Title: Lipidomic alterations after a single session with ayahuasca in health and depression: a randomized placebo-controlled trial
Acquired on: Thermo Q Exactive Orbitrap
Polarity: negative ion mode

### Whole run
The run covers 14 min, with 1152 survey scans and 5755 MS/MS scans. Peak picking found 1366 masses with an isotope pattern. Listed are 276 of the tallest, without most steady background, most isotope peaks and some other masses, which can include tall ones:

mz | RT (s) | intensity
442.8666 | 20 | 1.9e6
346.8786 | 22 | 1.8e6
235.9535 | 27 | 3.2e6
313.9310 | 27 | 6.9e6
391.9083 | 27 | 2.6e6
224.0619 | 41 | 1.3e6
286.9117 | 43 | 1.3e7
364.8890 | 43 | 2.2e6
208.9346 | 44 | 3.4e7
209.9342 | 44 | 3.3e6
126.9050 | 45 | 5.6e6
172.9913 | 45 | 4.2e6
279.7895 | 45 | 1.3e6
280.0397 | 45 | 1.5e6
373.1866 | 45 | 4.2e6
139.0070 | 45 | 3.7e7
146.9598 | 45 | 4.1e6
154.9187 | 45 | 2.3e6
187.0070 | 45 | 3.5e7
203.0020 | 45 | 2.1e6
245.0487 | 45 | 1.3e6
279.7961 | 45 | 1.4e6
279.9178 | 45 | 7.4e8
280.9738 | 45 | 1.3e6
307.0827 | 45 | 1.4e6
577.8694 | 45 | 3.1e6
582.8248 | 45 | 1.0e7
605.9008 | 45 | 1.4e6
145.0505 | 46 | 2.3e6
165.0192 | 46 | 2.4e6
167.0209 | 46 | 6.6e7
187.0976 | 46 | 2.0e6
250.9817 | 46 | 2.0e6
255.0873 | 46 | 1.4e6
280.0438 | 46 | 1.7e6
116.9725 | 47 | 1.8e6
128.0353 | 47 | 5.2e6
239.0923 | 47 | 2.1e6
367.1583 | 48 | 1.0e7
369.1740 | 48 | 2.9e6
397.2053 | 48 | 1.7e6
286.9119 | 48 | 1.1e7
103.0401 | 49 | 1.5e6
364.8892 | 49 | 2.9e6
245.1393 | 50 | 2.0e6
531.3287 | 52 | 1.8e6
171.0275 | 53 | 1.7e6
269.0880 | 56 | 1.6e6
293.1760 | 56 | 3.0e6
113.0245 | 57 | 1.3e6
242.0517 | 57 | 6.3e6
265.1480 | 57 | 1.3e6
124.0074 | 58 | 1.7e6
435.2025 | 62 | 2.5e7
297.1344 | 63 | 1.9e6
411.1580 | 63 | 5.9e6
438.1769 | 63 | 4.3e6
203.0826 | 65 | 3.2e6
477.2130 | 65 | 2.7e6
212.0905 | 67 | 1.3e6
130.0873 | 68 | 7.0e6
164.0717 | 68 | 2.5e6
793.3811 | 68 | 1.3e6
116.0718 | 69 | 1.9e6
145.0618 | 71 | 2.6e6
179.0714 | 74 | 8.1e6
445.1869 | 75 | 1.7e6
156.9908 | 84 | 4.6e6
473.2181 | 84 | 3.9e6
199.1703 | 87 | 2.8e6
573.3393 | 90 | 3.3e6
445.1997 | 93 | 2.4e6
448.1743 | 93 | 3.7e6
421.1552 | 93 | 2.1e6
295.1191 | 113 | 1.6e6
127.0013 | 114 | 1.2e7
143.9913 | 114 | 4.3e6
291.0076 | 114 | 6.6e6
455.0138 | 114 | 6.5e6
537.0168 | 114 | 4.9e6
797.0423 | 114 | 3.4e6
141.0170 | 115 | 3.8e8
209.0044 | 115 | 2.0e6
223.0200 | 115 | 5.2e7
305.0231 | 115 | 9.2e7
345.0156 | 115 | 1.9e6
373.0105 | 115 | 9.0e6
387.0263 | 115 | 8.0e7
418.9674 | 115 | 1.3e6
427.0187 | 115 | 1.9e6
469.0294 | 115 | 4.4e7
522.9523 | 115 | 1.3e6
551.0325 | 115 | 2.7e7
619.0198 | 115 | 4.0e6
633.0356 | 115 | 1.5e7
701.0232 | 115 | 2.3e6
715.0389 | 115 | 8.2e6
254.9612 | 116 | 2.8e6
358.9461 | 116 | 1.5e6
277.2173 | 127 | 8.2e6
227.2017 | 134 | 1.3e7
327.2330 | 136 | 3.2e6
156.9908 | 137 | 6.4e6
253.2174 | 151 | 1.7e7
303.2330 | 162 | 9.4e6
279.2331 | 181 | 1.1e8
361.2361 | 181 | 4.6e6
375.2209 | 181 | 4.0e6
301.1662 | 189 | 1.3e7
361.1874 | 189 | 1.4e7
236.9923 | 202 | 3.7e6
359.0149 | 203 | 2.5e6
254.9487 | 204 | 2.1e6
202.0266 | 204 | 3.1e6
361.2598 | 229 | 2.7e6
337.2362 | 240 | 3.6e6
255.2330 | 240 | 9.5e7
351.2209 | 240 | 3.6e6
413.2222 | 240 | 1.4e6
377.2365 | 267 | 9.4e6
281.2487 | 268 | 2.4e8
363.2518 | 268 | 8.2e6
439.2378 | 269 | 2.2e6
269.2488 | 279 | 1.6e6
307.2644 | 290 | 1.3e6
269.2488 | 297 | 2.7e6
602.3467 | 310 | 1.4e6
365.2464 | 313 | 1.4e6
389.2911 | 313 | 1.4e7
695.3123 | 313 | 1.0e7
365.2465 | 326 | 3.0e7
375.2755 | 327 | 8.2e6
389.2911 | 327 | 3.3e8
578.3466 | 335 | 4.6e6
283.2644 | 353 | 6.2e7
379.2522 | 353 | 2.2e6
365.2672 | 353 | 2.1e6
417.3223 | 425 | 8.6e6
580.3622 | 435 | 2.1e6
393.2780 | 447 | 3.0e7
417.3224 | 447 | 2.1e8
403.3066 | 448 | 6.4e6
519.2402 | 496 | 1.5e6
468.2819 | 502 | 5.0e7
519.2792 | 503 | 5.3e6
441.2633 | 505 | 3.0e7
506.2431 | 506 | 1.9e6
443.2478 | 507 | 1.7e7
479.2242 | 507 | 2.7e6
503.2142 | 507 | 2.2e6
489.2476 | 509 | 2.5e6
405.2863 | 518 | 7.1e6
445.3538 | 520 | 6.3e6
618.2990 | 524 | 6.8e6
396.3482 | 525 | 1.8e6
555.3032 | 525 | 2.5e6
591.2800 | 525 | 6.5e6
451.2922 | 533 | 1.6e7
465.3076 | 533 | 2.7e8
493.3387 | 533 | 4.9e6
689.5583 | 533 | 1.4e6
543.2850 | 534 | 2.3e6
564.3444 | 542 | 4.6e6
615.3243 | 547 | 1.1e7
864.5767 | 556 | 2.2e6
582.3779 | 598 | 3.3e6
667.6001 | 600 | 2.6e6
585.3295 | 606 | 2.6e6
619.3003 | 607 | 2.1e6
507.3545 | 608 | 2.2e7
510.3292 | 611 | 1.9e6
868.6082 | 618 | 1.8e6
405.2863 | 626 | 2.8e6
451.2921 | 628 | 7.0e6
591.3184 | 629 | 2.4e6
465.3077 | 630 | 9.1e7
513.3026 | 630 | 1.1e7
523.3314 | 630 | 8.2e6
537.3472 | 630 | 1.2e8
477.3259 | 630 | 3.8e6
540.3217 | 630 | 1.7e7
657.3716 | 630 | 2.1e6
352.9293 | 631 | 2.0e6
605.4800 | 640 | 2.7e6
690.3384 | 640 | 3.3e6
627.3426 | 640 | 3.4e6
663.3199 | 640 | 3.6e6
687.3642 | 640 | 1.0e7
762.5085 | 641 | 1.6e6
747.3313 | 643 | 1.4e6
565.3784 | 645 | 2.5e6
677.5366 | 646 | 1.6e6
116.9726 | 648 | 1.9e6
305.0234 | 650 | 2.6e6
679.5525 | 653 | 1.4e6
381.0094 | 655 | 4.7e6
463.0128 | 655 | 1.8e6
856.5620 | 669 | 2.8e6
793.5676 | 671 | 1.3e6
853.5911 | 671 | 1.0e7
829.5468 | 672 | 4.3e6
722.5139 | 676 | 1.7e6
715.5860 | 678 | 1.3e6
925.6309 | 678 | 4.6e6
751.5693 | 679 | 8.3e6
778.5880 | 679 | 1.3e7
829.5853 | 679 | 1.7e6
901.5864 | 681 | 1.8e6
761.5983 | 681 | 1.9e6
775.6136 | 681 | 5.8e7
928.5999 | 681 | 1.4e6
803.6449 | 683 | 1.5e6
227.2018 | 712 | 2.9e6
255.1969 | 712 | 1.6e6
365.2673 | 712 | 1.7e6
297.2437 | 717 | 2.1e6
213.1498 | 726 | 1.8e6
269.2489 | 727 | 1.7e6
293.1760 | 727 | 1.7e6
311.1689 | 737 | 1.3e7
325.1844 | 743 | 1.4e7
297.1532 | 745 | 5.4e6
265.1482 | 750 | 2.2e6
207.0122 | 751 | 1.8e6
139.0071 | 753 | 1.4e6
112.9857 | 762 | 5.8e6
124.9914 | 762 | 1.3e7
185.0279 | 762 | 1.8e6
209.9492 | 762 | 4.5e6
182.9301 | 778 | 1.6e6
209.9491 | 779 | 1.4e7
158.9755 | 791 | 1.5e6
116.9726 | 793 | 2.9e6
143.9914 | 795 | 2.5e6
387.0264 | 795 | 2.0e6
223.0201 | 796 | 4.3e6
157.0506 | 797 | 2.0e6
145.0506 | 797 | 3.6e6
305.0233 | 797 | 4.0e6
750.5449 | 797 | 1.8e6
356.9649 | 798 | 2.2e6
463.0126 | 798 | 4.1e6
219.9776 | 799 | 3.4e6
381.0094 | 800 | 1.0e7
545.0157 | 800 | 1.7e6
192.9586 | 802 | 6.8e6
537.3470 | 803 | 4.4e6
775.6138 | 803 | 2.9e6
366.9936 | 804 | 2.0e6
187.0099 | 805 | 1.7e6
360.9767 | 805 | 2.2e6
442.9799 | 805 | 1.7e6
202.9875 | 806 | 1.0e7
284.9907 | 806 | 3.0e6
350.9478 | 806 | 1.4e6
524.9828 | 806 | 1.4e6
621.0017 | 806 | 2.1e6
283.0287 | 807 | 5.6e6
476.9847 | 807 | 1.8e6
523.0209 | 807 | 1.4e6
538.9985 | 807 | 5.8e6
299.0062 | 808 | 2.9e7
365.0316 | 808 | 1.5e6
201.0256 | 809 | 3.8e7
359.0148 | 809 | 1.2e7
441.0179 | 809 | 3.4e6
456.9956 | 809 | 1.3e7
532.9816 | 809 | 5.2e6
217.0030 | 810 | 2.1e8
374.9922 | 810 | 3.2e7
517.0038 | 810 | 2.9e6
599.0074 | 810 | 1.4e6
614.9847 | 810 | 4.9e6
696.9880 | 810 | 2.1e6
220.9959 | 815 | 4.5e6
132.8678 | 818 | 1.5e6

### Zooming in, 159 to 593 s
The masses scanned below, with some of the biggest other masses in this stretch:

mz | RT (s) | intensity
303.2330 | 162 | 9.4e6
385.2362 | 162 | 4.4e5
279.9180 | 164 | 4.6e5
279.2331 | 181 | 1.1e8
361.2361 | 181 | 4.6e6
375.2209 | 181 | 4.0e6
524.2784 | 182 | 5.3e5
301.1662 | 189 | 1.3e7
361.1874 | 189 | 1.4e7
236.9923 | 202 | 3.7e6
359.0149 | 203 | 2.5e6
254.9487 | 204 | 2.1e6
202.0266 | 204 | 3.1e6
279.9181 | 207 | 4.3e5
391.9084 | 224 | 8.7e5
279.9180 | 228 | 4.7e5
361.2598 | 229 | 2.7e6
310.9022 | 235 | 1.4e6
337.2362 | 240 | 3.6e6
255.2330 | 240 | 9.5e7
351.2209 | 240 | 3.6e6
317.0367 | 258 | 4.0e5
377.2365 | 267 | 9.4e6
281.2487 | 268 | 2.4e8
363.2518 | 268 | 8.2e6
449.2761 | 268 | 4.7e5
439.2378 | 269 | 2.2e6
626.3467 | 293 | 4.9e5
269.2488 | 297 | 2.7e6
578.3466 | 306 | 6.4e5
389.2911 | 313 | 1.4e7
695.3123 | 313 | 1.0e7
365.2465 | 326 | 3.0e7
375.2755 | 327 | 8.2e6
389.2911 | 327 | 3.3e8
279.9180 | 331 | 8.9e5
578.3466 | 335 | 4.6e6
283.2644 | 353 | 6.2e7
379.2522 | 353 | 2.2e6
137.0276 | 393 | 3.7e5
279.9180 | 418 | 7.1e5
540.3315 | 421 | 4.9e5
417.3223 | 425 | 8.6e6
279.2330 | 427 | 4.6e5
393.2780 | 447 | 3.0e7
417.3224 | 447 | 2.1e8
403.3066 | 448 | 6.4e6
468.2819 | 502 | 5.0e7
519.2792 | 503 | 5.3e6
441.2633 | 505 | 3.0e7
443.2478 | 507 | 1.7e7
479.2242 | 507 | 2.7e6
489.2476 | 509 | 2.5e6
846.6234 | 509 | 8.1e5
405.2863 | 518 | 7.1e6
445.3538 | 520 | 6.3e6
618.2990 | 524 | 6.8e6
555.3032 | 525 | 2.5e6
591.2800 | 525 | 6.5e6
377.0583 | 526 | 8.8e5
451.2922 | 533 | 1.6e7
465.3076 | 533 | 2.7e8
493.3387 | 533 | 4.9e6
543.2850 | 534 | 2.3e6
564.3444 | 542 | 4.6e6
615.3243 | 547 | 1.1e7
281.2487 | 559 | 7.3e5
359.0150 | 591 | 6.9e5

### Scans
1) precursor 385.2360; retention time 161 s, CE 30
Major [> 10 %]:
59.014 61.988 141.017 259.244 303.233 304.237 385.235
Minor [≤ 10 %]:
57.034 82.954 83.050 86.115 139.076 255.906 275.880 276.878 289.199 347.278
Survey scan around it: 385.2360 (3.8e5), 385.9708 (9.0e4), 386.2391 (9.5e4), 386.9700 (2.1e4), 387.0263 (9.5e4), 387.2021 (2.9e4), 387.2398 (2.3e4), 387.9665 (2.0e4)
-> Small ions: 83.050 C5H7O-, 59.014 C2H3O2-.

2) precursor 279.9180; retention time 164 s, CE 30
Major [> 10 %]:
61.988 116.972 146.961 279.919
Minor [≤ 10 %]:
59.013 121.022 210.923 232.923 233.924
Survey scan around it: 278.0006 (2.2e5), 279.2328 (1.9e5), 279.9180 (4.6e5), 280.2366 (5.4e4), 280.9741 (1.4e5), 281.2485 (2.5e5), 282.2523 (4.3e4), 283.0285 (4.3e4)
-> The ion is C2F6NO4S2-.

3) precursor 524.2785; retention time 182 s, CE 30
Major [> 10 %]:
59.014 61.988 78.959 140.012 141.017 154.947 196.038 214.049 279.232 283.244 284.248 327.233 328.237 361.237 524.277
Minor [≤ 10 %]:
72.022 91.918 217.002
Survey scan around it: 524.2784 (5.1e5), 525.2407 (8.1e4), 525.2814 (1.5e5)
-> LPE 22:6, C27H44NO7P, [M-H]-; lysophosphatidylethanolamine by its class-specific fragments.
Assigned peaks:
- 524.277: C27H43NO7P- precursor
- 327.233: C22H31O2-
- 279.232: C18H31O2-
- 214.049: C5H13NO6P-
- 196.038: C5H11NO5P-
- 140.012: C2H7NO4P-
- 78.959: O3P-
- 59.014: C2H3O2-

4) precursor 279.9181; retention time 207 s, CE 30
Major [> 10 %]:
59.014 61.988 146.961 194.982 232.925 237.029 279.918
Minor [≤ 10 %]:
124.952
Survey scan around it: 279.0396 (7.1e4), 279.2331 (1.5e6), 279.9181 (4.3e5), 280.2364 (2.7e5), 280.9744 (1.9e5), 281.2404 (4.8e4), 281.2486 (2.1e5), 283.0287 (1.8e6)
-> Best ion formula, uncertain: C2F6NO4S2-. The spectrum may be mixed.

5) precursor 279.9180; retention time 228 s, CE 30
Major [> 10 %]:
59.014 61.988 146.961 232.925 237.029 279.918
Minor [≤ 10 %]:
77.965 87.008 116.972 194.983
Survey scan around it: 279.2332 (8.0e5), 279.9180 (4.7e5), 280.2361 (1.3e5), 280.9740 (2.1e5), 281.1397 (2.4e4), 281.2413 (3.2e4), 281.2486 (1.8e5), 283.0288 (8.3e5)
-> Best ion formula, uncertain: C2F6NO4S2-. The spectrum may be mixed.

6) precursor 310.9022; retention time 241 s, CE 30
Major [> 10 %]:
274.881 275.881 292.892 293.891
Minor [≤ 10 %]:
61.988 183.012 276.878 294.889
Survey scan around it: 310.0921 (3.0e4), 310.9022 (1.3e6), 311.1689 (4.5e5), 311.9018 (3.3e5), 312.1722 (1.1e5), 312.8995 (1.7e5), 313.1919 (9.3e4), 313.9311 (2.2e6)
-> Reads as inorganic or metal-containing ion.

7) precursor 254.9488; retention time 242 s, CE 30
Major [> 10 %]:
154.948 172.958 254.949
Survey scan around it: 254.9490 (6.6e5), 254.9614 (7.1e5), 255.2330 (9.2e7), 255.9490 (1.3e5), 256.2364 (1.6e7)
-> Reads as inorganic or metal-containing ion. This scan alone may not settle the call. The spectrum may be mixed.

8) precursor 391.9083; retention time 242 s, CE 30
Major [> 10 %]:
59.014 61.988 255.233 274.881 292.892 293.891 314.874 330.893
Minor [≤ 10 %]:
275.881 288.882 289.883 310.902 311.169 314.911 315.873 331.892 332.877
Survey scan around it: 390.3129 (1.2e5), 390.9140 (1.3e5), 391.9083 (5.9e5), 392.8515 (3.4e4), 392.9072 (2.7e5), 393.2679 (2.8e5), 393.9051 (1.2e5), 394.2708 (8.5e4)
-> Reads as inorganic or metal-containing ion.

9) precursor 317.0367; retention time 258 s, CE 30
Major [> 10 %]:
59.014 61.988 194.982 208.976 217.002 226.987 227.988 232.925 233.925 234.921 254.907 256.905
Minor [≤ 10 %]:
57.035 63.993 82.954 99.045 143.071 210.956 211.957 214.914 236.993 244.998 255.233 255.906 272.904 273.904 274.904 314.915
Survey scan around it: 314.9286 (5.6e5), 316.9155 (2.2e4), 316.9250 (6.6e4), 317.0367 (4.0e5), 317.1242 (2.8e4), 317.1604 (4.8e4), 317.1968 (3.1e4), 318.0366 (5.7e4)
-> Reads as inorganic or metal-containing ion.

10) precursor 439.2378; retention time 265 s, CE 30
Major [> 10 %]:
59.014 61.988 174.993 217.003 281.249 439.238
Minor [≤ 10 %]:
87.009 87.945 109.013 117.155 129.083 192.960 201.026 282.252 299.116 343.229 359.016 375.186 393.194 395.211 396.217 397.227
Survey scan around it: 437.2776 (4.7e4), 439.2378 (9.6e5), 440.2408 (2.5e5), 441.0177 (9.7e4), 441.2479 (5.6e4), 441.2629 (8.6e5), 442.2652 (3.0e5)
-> Losses from the precursor: C2H2O to 397.227. Small ions: 59.014 C2H3O2-.

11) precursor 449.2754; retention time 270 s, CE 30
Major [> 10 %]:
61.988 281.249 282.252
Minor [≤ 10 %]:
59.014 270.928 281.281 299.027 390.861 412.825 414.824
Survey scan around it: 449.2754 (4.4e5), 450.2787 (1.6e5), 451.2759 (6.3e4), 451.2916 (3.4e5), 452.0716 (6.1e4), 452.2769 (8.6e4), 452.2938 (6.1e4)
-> Small ions: 59.014 C2H3O2-. Candidate ion formulas, none certain: C22H41O9- 0.25.

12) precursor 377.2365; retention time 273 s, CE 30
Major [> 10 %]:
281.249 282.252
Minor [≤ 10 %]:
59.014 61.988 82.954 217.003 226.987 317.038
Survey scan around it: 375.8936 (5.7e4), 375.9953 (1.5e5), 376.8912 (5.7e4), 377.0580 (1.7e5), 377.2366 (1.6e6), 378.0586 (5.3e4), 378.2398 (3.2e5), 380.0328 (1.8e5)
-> Candidate ion formulas, none certain: C19H37O5S- 0.16.

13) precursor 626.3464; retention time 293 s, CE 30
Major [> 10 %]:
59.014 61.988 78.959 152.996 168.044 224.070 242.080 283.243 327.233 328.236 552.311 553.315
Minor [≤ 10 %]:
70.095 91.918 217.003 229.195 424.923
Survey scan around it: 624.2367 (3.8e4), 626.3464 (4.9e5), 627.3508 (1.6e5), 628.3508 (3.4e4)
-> Best ion formula, uncertain: C32H53NO9P-.
Assigned peaks:
- 327.233: C22H31O2-
- 283.243: C21H31-
- 242.080: C7H17NO6P-
- 229.195: C17H25-
- 224.070: C7H15NO5P-
- 168.044: C4H11NO4P-
- 152.996: C3H6O5P-
- 78.959: O3P-
- 59.014: C2H3O2-

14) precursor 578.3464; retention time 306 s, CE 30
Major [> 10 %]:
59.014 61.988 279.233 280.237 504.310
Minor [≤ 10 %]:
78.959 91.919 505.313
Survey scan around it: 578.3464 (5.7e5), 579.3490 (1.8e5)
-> Best ion formula, uncertain: C28H53NO9P-. Likely class: Glycerophospholipids.
Assigned peaks:
- 504.310: C25H47NO7P-
- 279.233: C18H31O2-
- 59.014: C2H3O2-

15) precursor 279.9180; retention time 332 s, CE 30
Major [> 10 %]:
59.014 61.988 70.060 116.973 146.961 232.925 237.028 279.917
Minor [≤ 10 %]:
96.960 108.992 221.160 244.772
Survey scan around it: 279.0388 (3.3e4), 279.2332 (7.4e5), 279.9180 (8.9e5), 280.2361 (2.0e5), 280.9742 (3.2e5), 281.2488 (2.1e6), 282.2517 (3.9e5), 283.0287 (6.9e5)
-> Best ion formula, uncertain: C2F6NO4S2-. The spectrum may be mixed.

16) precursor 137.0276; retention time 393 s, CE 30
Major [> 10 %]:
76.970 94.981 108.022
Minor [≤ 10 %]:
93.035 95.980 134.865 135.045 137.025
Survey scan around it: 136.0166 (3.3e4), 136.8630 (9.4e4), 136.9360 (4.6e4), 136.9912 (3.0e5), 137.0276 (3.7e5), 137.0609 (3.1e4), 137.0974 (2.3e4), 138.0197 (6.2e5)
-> Losses from the precursor: C3H6 to 94.981. Candidate ion formulas, none certain: C4H9O3S- 0.53. If right, neutral C4H10O3S, [M-H]-. Under C4H9O3S-: fragments: 94.981 CH3O3S-, 76.970 CHO2S-. The spectrum may be mixed.

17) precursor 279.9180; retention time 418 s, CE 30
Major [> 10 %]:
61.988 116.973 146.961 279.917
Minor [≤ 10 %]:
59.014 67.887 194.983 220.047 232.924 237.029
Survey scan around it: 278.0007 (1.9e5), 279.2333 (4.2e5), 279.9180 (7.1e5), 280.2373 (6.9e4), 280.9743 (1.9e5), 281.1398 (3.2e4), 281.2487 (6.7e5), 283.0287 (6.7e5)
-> Best ion formula, uncertain: C2F6NO4S2-.

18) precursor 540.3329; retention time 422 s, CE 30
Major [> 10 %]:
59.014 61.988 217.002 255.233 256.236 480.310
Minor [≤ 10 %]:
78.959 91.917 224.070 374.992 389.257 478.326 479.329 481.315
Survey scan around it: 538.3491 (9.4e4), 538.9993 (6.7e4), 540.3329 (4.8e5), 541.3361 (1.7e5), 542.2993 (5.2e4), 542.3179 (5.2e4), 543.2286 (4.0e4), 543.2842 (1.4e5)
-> lysophosphatidylcholine; LPC 16:0; C24H50NO7P; [M+HCOO]-.
Assigned peaks:
- 480.310: C23H47NO7P-
- 255.233: C16H31O2-
- 224.070: C7H15NO5P-
- 59.014: C2H3O2-

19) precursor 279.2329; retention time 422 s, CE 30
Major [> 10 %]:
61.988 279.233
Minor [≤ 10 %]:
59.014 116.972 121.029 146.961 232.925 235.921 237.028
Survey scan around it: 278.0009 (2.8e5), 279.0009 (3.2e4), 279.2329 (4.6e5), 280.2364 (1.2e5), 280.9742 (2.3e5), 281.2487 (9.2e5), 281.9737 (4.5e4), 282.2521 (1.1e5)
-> The ion is C18H31O2-.

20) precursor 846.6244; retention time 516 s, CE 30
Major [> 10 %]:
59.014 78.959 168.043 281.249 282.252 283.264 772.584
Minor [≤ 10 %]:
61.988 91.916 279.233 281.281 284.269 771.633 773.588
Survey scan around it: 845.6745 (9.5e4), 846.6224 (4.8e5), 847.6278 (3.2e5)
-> phosphatidylcholine; PC 18:0_18:1; C44H86NO8P; [M+CH3COO]-. Chain lengths come from the fragments; sn-positions and double-bond positions are open.
Assigned peaks:
- 283.264: C18H35O2-
- 281.249: C18H33O2-
- 168.043: C4H11NO4P-
- 78.959: O3P-
- 59.014: C2H3O2-

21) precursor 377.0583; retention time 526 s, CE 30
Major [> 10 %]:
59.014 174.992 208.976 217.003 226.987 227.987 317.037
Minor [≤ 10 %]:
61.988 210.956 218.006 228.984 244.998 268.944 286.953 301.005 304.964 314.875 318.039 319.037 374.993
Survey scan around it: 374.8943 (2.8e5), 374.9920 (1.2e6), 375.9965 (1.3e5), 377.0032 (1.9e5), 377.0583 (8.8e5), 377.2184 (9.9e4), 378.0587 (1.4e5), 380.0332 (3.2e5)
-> Losses from the precursor: C2H4O2 to 317.037. Small ions: 59.014 C2H3O2-.

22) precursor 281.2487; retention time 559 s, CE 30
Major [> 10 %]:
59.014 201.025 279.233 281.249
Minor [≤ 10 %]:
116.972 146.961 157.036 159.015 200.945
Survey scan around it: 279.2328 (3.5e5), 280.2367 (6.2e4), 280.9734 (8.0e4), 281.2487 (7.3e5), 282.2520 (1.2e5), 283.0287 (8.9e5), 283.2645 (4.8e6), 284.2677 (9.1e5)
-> C18H33O2-; most likely C18H34O2 as [M-H]-. No structure assigned.

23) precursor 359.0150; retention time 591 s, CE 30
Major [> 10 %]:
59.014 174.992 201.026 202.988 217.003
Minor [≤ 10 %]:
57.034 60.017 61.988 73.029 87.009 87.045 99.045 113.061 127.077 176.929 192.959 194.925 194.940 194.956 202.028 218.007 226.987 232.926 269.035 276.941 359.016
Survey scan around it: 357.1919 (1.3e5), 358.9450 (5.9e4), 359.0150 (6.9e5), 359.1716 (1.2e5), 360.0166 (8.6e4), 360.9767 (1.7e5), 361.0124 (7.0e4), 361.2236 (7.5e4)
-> Small ions: 87.009 C3H3O3-, 59.014 C2H3O2-.

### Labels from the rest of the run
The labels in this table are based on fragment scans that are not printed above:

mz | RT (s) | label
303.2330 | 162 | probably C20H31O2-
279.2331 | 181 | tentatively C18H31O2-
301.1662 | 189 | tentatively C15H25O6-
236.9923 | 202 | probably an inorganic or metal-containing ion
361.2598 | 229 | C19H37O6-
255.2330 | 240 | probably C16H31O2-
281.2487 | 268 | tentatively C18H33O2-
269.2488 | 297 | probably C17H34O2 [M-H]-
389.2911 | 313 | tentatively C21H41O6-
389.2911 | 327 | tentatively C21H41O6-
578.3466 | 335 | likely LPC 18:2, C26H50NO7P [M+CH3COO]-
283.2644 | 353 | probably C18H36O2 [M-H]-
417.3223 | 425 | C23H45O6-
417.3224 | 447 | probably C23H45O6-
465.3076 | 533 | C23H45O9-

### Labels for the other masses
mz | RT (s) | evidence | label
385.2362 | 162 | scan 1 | unlabelled
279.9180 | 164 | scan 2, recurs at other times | C2F6NO4S2- (perhaps background, or a peak's tail)
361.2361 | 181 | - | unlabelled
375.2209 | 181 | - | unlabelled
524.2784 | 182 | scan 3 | LPE 22:6, C27H44NO7P [M-H]-
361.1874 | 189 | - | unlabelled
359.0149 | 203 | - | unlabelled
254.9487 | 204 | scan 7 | probably an inorganic or metal-containing ion
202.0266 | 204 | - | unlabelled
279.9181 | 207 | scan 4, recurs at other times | tentatively C2F6NO4S2- (the spectrum may be mixed) (perhaps background, or a peak's tail)
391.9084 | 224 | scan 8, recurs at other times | probably an inorganic or metal-containing ion (perhaps background, or a peak's tail)
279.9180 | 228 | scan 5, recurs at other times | tentatively C2F6NO4S2- (the spectrum may be mixed) (perhaps background, or a peak's tail)
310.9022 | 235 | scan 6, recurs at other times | probably an inorganic or metal-containing ion (perhaps background, or a peak's tail)
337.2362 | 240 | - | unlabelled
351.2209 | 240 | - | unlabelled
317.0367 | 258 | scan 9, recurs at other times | probably an inorganic or metal-containing ion (perhaps background, or a peak's tail)
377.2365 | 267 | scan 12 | unlabelled
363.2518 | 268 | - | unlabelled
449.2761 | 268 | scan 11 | unlabelled
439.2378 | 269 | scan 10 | unlabelled
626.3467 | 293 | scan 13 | tentatively C32H53NO9P-
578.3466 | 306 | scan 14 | tentatively C28H53NO9P-
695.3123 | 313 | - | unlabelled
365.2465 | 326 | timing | probably [M+Cl]- of the molecule that gives 389.2911 (tentatively C19H38O4)
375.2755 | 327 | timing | probably [M+HCOO]- of the molecule that gives 389.2911 (tentatively C19H38O4)
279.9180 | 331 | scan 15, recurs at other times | tentatively C2F6NO4S2- (the spectrum may be mixed) (perhaps background, or a peak's tail)
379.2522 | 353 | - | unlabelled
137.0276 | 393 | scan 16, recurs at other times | unlabelled (perhaps background, or a peak's tail)
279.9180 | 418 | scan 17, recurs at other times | tentatively C2F6NO4S2- (perhaps background, or a peak's tail)
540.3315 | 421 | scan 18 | LPC 16:0, C24H50NO7P [M+HCOO]-
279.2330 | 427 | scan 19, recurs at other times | probably C18H31O2- (perhaps background, or a peak's tail)
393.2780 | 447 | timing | probably [M+Cl]- of the molecule that gives 417.3224 (C21H42O4)
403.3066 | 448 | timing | probably [M+HCOO]- of the molecule that gives 417.3224 (C21H42O4)
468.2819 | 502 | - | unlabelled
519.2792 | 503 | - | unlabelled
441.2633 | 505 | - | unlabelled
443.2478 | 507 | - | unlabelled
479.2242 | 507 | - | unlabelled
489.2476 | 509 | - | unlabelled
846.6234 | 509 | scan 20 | PC 18:0_18:1, C44H86NO8P [M+CH3COO]-
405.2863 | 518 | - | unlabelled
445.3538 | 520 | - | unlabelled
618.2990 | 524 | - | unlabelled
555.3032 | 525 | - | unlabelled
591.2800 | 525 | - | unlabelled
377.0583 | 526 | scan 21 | unlabelled
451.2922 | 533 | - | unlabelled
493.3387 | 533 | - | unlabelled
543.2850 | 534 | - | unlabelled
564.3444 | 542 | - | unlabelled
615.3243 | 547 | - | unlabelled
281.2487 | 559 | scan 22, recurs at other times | probably C18H34O2 [M-H]- (perhaps background, or a peak's tail)
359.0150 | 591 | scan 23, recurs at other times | unlabelled (perhaps background, or a peak's tail)

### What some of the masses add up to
- At 327 s, 3 masses probably come from one molecule, C19H38O4: 389.2911 [M+CH3COO]-, 375.2755 [M+HCOO]- and 365.2465 [M+Cl]-.
- At 447 s, 3 masses probably come from one molecule, C21H42O4: 417.3224 [M+CH3COO]-, 403.3066 [M+HCOO]- and 393.2780 [M+Cl]-.